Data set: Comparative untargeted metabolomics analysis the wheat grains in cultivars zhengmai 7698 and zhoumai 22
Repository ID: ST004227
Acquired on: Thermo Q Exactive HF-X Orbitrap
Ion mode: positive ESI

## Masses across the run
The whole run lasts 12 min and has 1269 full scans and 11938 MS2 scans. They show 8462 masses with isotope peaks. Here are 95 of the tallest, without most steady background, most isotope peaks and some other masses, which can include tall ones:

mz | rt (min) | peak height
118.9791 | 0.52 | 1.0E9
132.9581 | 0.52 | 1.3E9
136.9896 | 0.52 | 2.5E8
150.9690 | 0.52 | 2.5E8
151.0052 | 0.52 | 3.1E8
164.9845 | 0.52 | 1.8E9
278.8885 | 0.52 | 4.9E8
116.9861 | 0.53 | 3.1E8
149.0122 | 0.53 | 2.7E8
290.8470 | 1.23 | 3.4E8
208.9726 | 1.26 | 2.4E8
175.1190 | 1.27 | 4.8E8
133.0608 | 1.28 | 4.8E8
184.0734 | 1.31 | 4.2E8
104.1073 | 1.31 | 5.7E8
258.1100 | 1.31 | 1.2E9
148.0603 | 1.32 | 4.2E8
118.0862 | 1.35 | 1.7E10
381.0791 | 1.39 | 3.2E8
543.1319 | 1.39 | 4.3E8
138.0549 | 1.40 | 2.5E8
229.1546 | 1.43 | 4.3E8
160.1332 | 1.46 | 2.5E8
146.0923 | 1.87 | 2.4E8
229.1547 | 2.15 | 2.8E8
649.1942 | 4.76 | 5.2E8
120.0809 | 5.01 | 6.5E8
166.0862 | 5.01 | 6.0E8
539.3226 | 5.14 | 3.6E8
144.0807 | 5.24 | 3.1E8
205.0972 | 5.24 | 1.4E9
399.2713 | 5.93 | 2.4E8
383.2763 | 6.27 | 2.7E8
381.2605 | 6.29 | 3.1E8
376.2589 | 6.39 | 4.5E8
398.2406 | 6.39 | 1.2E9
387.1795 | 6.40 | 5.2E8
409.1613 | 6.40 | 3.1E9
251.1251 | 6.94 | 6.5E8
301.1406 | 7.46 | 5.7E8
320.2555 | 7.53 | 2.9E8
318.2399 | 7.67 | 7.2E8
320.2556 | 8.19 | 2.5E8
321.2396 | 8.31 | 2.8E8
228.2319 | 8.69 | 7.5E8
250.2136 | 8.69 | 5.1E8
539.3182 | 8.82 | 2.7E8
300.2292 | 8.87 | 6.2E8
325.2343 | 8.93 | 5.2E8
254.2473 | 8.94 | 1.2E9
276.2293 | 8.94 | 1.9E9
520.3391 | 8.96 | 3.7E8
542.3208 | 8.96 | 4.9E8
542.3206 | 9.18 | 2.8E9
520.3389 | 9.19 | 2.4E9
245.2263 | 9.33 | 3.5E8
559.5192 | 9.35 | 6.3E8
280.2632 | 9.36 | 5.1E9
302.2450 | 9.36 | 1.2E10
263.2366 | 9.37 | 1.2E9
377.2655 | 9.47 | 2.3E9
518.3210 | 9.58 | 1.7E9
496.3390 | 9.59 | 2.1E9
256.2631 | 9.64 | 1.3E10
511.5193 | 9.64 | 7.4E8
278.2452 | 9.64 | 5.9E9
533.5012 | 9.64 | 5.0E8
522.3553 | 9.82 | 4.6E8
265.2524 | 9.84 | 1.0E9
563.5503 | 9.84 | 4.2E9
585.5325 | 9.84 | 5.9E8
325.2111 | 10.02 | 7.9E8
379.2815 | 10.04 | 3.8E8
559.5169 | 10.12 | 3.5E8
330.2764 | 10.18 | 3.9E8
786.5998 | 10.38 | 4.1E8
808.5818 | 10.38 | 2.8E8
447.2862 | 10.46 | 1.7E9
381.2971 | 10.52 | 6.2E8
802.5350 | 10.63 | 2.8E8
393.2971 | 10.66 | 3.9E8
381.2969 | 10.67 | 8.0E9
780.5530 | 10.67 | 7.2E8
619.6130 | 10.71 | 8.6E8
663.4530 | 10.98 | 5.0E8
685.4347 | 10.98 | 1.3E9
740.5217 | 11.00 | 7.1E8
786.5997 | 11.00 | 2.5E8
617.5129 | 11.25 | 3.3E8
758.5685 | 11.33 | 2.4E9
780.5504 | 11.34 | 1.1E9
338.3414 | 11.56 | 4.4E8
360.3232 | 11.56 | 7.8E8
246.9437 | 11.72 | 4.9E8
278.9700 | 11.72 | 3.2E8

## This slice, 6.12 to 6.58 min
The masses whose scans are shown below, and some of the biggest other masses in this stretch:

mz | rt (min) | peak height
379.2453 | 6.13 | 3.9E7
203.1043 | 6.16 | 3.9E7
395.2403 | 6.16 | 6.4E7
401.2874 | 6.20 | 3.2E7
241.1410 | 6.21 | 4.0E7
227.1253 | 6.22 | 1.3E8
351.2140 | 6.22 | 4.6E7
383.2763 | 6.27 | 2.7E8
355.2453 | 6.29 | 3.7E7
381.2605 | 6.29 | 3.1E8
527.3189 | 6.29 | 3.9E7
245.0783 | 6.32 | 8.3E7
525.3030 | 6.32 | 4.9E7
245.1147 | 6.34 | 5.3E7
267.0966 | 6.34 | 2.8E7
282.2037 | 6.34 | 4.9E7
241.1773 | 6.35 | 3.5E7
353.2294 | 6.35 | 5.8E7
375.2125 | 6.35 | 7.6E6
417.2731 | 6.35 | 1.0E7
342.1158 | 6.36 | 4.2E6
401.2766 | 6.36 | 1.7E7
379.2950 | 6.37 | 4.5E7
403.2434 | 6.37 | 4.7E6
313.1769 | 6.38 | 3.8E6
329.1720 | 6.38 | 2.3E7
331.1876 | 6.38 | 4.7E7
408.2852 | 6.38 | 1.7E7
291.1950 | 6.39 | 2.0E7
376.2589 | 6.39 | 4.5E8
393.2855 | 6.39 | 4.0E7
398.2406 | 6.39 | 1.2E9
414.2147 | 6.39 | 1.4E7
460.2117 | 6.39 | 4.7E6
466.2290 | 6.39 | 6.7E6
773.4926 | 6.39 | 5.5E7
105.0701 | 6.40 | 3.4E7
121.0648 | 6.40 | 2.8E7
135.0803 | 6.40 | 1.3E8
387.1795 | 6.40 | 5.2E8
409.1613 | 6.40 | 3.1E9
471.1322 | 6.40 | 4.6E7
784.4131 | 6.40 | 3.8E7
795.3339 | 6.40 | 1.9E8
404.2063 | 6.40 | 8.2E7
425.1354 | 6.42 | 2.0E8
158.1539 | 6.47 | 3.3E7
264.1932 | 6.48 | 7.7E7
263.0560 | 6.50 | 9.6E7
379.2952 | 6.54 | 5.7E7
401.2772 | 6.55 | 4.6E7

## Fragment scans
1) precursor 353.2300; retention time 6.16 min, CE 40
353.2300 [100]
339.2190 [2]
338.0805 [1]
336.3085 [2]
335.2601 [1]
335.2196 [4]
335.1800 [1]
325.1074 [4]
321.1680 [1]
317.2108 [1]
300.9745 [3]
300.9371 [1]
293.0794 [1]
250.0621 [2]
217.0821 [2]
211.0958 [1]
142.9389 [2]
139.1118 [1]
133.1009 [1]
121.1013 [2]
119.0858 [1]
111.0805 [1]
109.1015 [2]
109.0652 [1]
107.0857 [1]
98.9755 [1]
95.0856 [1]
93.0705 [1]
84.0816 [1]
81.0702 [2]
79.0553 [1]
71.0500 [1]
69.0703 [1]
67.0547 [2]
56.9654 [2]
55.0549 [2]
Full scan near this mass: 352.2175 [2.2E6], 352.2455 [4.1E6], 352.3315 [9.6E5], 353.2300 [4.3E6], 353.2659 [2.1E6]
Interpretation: Neutral losses: H2O to 335.2196. Fragments with one fitting formula: 133.1009 C10H13+, 121.1013 C9H13+, 119.0858 C9H11+, 109.1015 C8H13+, 109.0652 C7H9O+, 107.0857 C8H11+, 95.0856 C7H11+, 93.0705 C7H9+, 84.0816 C5H10N+, 81.0702 C6H9+, 79.0553 C6H7+, 71.0500 C4H7O+, 69.0703 C5H9+, 67.0547 C5H7+, 55.0549 C4H7+. Often a marker: 84.0816 (lysine or pipecolate immonium); isomers are possible. No confident formula. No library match. The spectrum may be mixed.

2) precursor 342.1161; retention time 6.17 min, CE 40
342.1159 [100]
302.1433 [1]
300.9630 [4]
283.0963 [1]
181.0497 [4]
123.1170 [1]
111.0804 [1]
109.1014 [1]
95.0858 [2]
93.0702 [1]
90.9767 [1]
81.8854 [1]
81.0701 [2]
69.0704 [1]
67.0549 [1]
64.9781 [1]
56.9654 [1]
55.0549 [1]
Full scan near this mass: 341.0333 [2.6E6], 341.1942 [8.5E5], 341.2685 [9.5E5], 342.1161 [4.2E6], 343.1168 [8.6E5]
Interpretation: Fragments with one fitting formula: 123.1170 C9H15+, 109.1014 C8H13+, 95.0858 C7H11+, 93.0702 C7H9+, 81.0701 C6H9+, 69.0704 C5H9+, 67.0549 C5H7+, 55.0549 C4H7+. No confident formula. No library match.

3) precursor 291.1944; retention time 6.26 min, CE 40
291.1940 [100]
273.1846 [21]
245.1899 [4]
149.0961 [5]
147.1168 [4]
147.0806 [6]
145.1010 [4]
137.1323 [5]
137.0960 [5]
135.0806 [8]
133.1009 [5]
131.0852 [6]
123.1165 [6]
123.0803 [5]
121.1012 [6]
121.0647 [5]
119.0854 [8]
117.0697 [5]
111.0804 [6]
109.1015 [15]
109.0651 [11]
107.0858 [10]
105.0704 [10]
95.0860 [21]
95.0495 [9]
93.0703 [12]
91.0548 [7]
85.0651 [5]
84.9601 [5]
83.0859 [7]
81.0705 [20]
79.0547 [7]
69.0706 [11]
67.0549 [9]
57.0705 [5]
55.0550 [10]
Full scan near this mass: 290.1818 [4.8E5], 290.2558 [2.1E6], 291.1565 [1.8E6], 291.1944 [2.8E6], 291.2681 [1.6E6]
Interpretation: Neutral losses: H2O to 273.1846. Formula candidates: C18H27O3+, score 0.95. If C18H27O3+: fragment formulas: 273.1846 C18H25O2+, 245.1899 C17H25O+, 149.0961 C10H13O+, 147.1168 C11H15+, 147.0806 C10H11O+, 145.1010 C11H13+, 137.1323 C10H17+, 137.0960 C9H13O+, 135.0806 C9H11O+, 133.1009 C10H13+, 131.0852 C10H11+, 123.1165 C9H15+, 123.0803 C8H11O+, 121.1012 C9H13+, 121.0647 C8H9O+, 119.0854 C9H11+, 117.0697 C9H9+, 111.0804 C7H11O+, 109.1015 C8H13+, 109.0651 C7H9O+, 107.0858 C8H11+, 105.0704 C8H9+, 95.0860 C7H11+, 95.0495 C6H7O+, 93.0703 C7H9+, 91.0548 C7H7+, 85.0651 C5H9O+, 83.0859 C6H11+, 81.0705 C6H9+, 79.0547 C6H7+, 69.0706 C5H9+, 67.0549 C5H7+, 57.0705 C4H9+, 55.0550 C4H7+. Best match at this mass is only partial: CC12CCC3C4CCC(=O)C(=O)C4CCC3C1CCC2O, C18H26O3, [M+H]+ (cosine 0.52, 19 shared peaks). The spectrum may be mixed.

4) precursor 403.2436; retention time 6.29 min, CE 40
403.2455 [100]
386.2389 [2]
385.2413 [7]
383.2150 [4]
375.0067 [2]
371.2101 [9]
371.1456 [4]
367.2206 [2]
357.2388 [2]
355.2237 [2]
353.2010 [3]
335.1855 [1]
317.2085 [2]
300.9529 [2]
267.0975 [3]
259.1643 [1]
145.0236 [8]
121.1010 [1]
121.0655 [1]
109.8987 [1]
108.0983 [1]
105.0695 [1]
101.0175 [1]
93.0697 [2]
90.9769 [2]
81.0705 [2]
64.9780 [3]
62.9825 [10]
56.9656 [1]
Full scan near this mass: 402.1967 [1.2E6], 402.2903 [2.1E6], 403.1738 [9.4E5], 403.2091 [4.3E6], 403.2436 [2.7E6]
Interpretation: Fragments with one fitting formula: 121.1010 C9H13+, 121.0655 C8H9O+, 105.0695 C8H9+, 93.0697 C7H9+, 81.0705 C6H9+. No confident formula. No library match. The spectrum may be mixed.

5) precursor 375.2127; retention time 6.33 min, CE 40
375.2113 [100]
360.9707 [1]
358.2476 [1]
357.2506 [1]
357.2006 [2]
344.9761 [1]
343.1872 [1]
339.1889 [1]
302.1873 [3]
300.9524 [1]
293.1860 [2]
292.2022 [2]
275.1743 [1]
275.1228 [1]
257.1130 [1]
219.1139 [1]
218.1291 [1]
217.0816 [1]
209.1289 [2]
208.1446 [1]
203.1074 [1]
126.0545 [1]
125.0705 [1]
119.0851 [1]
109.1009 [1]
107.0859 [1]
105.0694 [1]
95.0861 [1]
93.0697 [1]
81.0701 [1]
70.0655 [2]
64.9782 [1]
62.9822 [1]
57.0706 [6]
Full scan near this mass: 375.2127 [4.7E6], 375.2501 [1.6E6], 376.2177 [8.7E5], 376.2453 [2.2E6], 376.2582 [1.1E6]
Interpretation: Fragments with one fitting formula: 119.0851 C9H11+, 109.1009 C8H13+, 107.0859 C8H11+, 105.0694 C8H9+, 95.0861 C7H11+, 93.0697 C7H9+, 81.0701 C6H9+, 70.0655 C4H8N+, 57.0706 C4H9+. Often a marker: 70.0655 (proline immonium); isomers are possible. No confident formula. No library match.

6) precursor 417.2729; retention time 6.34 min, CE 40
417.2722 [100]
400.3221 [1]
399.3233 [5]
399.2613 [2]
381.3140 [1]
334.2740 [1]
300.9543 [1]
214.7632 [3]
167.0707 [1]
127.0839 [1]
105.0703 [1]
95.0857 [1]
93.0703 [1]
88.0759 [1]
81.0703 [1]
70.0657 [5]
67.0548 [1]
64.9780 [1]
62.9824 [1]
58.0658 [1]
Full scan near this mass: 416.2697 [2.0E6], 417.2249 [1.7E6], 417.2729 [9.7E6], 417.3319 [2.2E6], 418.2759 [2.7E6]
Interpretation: Likely formula C22H38N2O4 ([M+Na]+, ion C22H38N2NaO4+). Another ion of the same compound would help confirm this.
Annotated peaks: 417.2722 = C22H38N2NaO4+ precursor | 399.2613 = C22H36N2NaO3+ | 167.0707 = C9H11O3+ | 127.0839 = C4H12N2NaO+ | 105.0703 = C8H9+ | 95.0857 = C7H11+ | 93.0703 = C7H9+ | 88.0759 = C4H10NO+ | 81.0703 = C6H9+ | 70.0657 = C4H8N+ | 67.0548 = C5H7+ | 58.0658 = C3H8N+

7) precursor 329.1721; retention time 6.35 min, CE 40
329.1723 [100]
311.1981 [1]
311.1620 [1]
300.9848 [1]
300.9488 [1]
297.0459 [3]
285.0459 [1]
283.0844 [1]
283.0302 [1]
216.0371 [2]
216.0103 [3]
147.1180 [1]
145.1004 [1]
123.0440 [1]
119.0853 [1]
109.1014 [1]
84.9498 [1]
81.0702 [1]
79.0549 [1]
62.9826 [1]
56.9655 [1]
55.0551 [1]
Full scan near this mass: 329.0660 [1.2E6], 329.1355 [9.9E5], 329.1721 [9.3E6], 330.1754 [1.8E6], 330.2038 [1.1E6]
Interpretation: Neutral losses: H2O to 311.1620. Fragments with one fitting formula: 147.1180 C11H15+, 119.0853 C9H11+, 109.1014 C8H13+, 81.0702 C6H9+, 79.0549 C6H7+, 55.0551 C4H7+. No confident formula. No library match.

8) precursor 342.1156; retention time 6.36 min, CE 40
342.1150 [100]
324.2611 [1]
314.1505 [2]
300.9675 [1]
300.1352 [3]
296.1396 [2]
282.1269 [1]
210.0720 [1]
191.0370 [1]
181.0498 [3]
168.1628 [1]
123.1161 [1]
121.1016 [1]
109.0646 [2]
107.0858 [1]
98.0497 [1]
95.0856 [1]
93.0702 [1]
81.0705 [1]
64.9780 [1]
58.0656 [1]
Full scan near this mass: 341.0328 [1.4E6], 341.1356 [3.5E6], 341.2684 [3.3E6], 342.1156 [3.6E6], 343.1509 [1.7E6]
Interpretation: Fragments with one fitting formula: 121.1016 C9H13+, 107.0858 C8H11+, 95.0856 C7H11+, 93.0702 C7H9+, 81.0705 C6H9+, 58.0656 C3H8N+. No confident formula. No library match.

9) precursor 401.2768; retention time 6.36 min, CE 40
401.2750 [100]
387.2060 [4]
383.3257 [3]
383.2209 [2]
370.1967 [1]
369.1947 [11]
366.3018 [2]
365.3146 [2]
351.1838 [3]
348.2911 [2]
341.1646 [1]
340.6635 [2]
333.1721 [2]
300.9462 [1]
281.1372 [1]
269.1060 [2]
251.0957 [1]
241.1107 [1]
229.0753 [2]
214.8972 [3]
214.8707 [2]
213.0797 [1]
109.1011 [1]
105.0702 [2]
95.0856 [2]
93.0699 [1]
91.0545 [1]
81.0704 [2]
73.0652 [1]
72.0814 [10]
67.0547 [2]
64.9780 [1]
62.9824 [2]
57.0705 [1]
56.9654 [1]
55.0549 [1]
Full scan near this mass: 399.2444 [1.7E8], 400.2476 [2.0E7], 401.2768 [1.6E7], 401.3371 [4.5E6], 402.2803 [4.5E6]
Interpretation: Fragments with one fitting formula: 109.1011 C8H13+, 105.0702 C8H9+, 95.0856 C7H11+, 93.0699 C7H9+, 91.0545 C7H7+, 81.0704 C6H9+, 73.0652 C4H9O+, 72.0814 C4H10N+, 67.0547 C5H7+, 57.0705 C4H9+, 55.0549 C4H7+. No confident formula. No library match.

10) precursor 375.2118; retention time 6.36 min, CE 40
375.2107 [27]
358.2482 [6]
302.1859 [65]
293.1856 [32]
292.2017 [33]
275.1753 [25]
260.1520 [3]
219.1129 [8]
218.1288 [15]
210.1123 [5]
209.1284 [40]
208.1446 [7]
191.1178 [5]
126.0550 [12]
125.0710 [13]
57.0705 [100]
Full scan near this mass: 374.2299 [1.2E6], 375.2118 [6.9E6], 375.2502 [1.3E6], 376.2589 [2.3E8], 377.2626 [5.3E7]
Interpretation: Best ion formula, uncertain: C20H32NaO5+. A better scan would help confirm this.
Ranked candidates for C20H32O5 [M+Na]+: PGI2, CCCCCC(O)C=CC1C(O)CC2OC(=CCCCC(=O)O)CC21: 0.09 | Prostaglandin H2, CCCCCC(O)C=CC1C2CC(OO2)C1CC=CCCCC(=O)O: 0.04 | not listed: 0.87
Annotated peaks: 375.2107 = C20H32NaO5+ precursor | 302.1859 = C17H27NaO3+• | 57.0705 = C4H9+

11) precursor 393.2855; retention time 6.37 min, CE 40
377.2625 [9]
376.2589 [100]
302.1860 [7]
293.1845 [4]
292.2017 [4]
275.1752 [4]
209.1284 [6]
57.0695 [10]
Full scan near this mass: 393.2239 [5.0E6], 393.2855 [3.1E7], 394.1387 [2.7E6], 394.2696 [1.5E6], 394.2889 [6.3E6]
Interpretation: Tentatively CC(C)(C)C(=O)Nc1cc(NC(=O)C(C)(C)C)cc(NC(=O)C(C)(C)C)c1 (C21H33N3O3, [M+NH4]+). Likely class: Benzene and substituted derivatives.
Ranked candidates for C21H33N3O3 [M+NH4]+: CC(C)(C)C(=O)Nc1cc(NC(=O)C(C)(C)C)cc(NC(=O)C(C)(C)C)c1: 0.66 | N-[3,5-bis(2-methylbutanoylamino)phenyl]-2-methylbutanamide, CCC(C)C(=O)Nc1cc(NC(=O)C(C)CC)cc(NC(=O)C(C)CC)c1: 0.05 | not listed: 0.29
Annotated peaks: 376.2589 = C21H34N3O3+ | 209.1284 = C11H17N2O2+ | 57.0695 = C4H9+

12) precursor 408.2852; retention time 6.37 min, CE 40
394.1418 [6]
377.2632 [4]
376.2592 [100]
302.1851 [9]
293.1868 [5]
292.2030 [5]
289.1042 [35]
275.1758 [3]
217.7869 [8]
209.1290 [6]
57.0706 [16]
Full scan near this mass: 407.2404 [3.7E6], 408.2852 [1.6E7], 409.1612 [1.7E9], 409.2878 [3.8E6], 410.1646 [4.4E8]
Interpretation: Best ion formula, uncertain: C22H38N3O4+.
Annotated peaks: 376.2592 = C21H34N3O3+ | 293.1868 = C16H25N2O3+ | 292.2030 = C16H26N3O2+ | 209.1290 = C11H17N2O2+ | 57.0706 = C4H9+

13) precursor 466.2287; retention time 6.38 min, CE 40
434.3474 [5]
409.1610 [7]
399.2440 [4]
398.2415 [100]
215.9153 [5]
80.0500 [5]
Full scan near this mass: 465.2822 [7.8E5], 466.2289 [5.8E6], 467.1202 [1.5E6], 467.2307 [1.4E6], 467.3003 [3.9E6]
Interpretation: Formula candidates: C20H36NO11+, score 0.68. Top candidate: [M+NH4]+ of C20H32O11. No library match.

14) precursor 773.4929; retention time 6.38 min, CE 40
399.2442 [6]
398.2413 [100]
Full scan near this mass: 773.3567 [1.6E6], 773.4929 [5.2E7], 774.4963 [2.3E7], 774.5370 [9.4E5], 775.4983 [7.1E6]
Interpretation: Appears at about the same time as scan 11, and together they fit one molecule, C21H33N3O3, as [M+NH4]+ there and [2M+Na]+ here. [2M+Na]+ of C21H33N3O3, probably CC(C)(C)C(=O)Nc1cc(NC(=O)C(C)(C)C)cc(NC(=O)C(C)(C)C)c1. Likely class: Benzene and substituted derivatives. Another ion of the same compound would help confirm this.

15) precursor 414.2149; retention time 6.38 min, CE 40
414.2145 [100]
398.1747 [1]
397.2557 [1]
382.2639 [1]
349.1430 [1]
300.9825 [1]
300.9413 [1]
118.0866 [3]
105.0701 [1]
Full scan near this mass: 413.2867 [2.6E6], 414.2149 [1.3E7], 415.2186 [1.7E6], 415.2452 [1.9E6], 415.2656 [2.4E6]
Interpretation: Appears at about the same time as scan 14, and the two masses fit one molecule, C21H33N3O3, as [2M+Na]+ there and [M+K]+ here. Tentatively CC(C)(C)C(=O)Nc1cc(NC(=O)C(C)(C)C)cc(NC(=O)C(C)(C)C)c1 (C21H33N3O3, [M+K]+). Likely class: Benzene and substituted derivatives. Another ion of the same compound would help confirm this.
Annotated peaks: 414.2145 = C21H33KN3O3+ precursor | 349.1430 = C20H24KNO2+• | 118.0866 = C5H12NO2+ | 105.0701 = C8H9+

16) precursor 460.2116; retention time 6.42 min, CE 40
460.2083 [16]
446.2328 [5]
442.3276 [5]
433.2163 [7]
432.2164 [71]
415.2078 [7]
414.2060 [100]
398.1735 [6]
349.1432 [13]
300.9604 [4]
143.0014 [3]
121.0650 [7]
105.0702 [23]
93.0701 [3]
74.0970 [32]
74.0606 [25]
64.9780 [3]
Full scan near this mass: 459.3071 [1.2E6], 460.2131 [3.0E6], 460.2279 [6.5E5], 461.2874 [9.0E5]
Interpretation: Neutral losses: CO to 432.2164, CH2O2 to 414.2060. Formula candidates: C20H34N3O7S+, score 0.65; C21H35NO8P+, score 0.09. Top candidate: [M+H]+ of C20H33N3O7S. If C20H34N3O7S+: assigned product ions: 432.2164 C19H34N3O6S+, 414.2060 C19H32N3O5S+, 398.1735 C18H28N3O5S+, 349.1432 C14H25N2O6S+, 121.0650 C8H9O+, 105.0702 C8H9+, 74.0970 C4H12N+, 74.0606 C3H8NO+. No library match.

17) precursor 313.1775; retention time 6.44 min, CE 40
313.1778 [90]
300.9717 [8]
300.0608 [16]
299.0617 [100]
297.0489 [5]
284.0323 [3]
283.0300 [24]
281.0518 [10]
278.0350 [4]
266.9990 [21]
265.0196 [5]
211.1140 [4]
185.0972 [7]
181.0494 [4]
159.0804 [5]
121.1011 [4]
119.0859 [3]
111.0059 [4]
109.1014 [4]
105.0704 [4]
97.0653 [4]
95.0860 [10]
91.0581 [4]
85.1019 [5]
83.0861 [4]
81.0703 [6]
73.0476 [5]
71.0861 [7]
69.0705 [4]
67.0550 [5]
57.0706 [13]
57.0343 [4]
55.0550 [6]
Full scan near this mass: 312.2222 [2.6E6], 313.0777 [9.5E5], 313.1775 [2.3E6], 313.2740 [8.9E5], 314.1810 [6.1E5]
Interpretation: Fragments with one fitting formula: 95.0860 C7H11+, 85.1019 C6H13+, 81.0703 C6H9+, 71.0861 C5H11+, 67.0550 C5H7+, 57.0706 C4H9+, 55.0550 C4H7+. No confident formula. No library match. The spectrum may be mixed.

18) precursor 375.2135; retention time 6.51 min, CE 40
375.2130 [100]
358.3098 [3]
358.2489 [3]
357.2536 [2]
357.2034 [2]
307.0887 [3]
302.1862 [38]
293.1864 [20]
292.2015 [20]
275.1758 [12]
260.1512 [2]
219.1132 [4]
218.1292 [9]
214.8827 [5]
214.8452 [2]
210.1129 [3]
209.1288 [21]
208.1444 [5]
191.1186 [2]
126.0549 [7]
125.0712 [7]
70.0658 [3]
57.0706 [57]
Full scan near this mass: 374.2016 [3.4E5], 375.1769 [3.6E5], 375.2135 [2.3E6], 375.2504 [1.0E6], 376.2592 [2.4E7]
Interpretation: Best ion formula, uncertain: C20H32NaO5+. A better scan would help confirm this.
Ranked candidates for C20H32O5 [M+Na]+: Thromboxane A2, CCCCCC(O)C=CC1OC2CC(O2)C1CC=CCCCC(=O)O: 0.07 | Prostaglandin H2, CCCCCC(O)C=CC1C2CC(OO2)C1CC=CCCCC(=O)O: 0.05 | PGK1, CCCCCC(O)C=CC1C(=O)CC(=O)C1CCCCCCC(=O)O: 0.03 | not listed: 0.85
Annotated peaks: 375.2130 = C20H32NaO5+ precursor | 357.2034 = C20H30NaO4+ | 302.1862 = C17H27NaO3+• | 57.0706 = C4H9+

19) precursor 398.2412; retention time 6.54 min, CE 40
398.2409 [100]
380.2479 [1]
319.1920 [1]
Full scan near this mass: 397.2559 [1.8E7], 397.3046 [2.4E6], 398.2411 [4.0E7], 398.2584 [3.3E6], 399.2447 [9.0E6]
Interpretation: Comes out with scan 14, and together they fit one molecule, C21H33N3O3, as [2M+Na]+ there and [M+Na]+ here. [M+Na]+ of C21H33N3O3, probably CC(C)(C)C(=O)Nc1cc(NC(=O)C(C)(C)C)cc(NC(=O)C(C)(C)C)c1. Likely class: Benzene and substituted derivatives. Another ion of the same compound would help confirm this.

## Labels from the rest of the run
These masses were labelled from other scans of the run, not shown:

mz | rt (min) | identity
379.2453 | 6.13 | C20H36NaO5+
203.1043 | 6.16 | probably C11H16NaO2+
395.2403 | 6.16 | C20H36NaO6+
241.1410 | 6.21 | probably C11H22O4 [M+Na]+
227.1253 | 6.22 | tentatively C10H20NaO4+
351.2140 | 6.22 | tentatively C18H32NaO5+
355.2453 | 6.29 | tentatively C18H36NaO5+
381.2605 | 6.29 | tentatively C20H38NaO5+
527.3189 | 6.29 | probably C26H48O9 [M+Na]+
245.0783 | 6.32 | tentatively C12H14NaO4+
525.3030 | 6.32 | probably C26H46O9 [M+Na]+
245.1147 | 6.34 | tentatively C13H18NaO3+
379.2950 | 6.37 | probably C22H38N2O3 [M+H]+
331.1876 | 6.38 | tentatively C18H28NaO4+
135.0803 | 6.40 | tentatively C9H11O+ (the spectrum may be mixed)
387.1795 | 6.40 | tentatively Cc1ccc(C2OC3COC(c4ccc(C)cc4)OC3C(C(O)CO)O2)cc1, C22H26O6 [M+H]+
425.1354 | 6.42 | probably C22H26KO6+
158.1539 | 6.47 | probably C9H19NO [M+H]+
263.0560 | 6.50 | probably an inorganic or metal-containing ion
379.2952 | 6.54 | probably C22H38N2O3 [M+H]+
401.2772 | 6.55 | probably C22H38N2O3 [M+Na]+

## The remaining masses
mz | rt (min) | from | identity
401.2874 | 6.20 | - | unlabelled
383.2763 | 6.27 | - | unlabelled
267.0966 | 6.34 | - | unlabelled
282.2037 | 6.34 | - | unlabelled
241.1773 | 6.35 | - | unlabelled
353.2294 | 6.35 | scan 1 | unlabelled
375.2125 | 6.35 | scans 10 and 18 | tentatively C20H32NaO5+
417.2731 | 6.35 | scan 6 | probably C22H38N2O4 [M+Na]+
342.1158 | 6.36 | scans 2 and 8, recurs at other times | unlabelled (perhaps background, or a peak's tail)
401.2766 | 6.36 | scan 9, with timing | probably [M+Na]+ of the molecule that gives 379.2950 (C22H38N2O3)
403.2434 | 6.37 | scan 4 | unlabelled
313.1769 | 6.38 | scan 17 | unlabelled
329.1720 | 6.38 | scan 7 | unlabelled
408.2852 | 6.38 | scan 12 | tentatively C22H38N3O4+
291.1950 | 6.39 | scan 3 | unlabelled
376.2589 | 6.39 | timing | probably [M+H]+ of the molecule that gives 398.2406 (C21H33N3O3), usually a lab contaminant
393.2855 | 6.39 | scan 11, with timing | probably [M+NH4]+ of the molecule that gives 398.2406 (C21H33N3O3), usually a lab contaminant
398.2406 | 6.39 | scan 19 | likely CC(C)(C)C(=O)Nc1cc(NC(=O)C(C)(C)C)cc(NC(=O)C(C)(C)C)c1, C21H33N3O3 [M+Na]+, usually a lab contaminant
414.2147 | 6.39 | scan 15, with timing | probably [M+K]+ of the molecule that gives 398.2406 (C21H33N3O3), usually a lab contaminant
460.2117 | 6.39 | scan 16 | unlabelled
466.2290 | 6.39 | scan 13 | unlabelled
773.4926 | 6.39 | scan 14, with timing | probably [2M+Na]+ of the molecule that gives 398.2406 (C21H33N3O3), usually a lab contaminant
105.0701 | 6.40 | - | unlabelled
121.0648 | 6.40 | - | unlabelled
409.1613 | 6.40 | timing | probably [M+Na]+ of the molecule that gives 387.1795 (C22H26O6)
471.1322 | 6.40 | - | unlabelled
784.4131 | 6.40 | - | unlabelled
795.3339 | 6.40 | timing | probably [2M+Na]+ of the molecule that gives 387.1795 (C22H26O6)
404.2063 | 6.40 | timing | probably [M+NH4]+ of the molecule that gives 387.1795 (C22H26O6)
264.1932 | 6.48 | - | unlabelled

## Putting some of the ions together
- At 6.37 min, 2 masses probably come from one molecule, C22H38N2O3: 379.2950 [M+H]+ and 401.2766 [M+Na]+.
- At 6.39 min, 5 masses probably come from one molecule, likely CC(C)(C)C(=O)Nc1cc(NC(=O)C(C)(C)C)cc(NC(=O)C(C)(C)C)c1 (C21H33N3O3), usually a lab contaminant: 398.2406 [M+Na]+, 376.2589 [M+H]+, 393.2855 [M+NH4]+, 414.2147 [M+K]+ and 773.4926 [2M+Na]+.
- At 6.40 min, 4 masses probably come from one molecule, tentatively Cc1ccc(C2OC3COC(c4ccc(C)cc4)OC3C(C(O)CO)O2)cc1 (C22H26O6): 387.1795 [M+H]+, 409.1613 [M+Na]+, 404.2063 [M+NH4]+ and 795.3339 [2M+Na]+.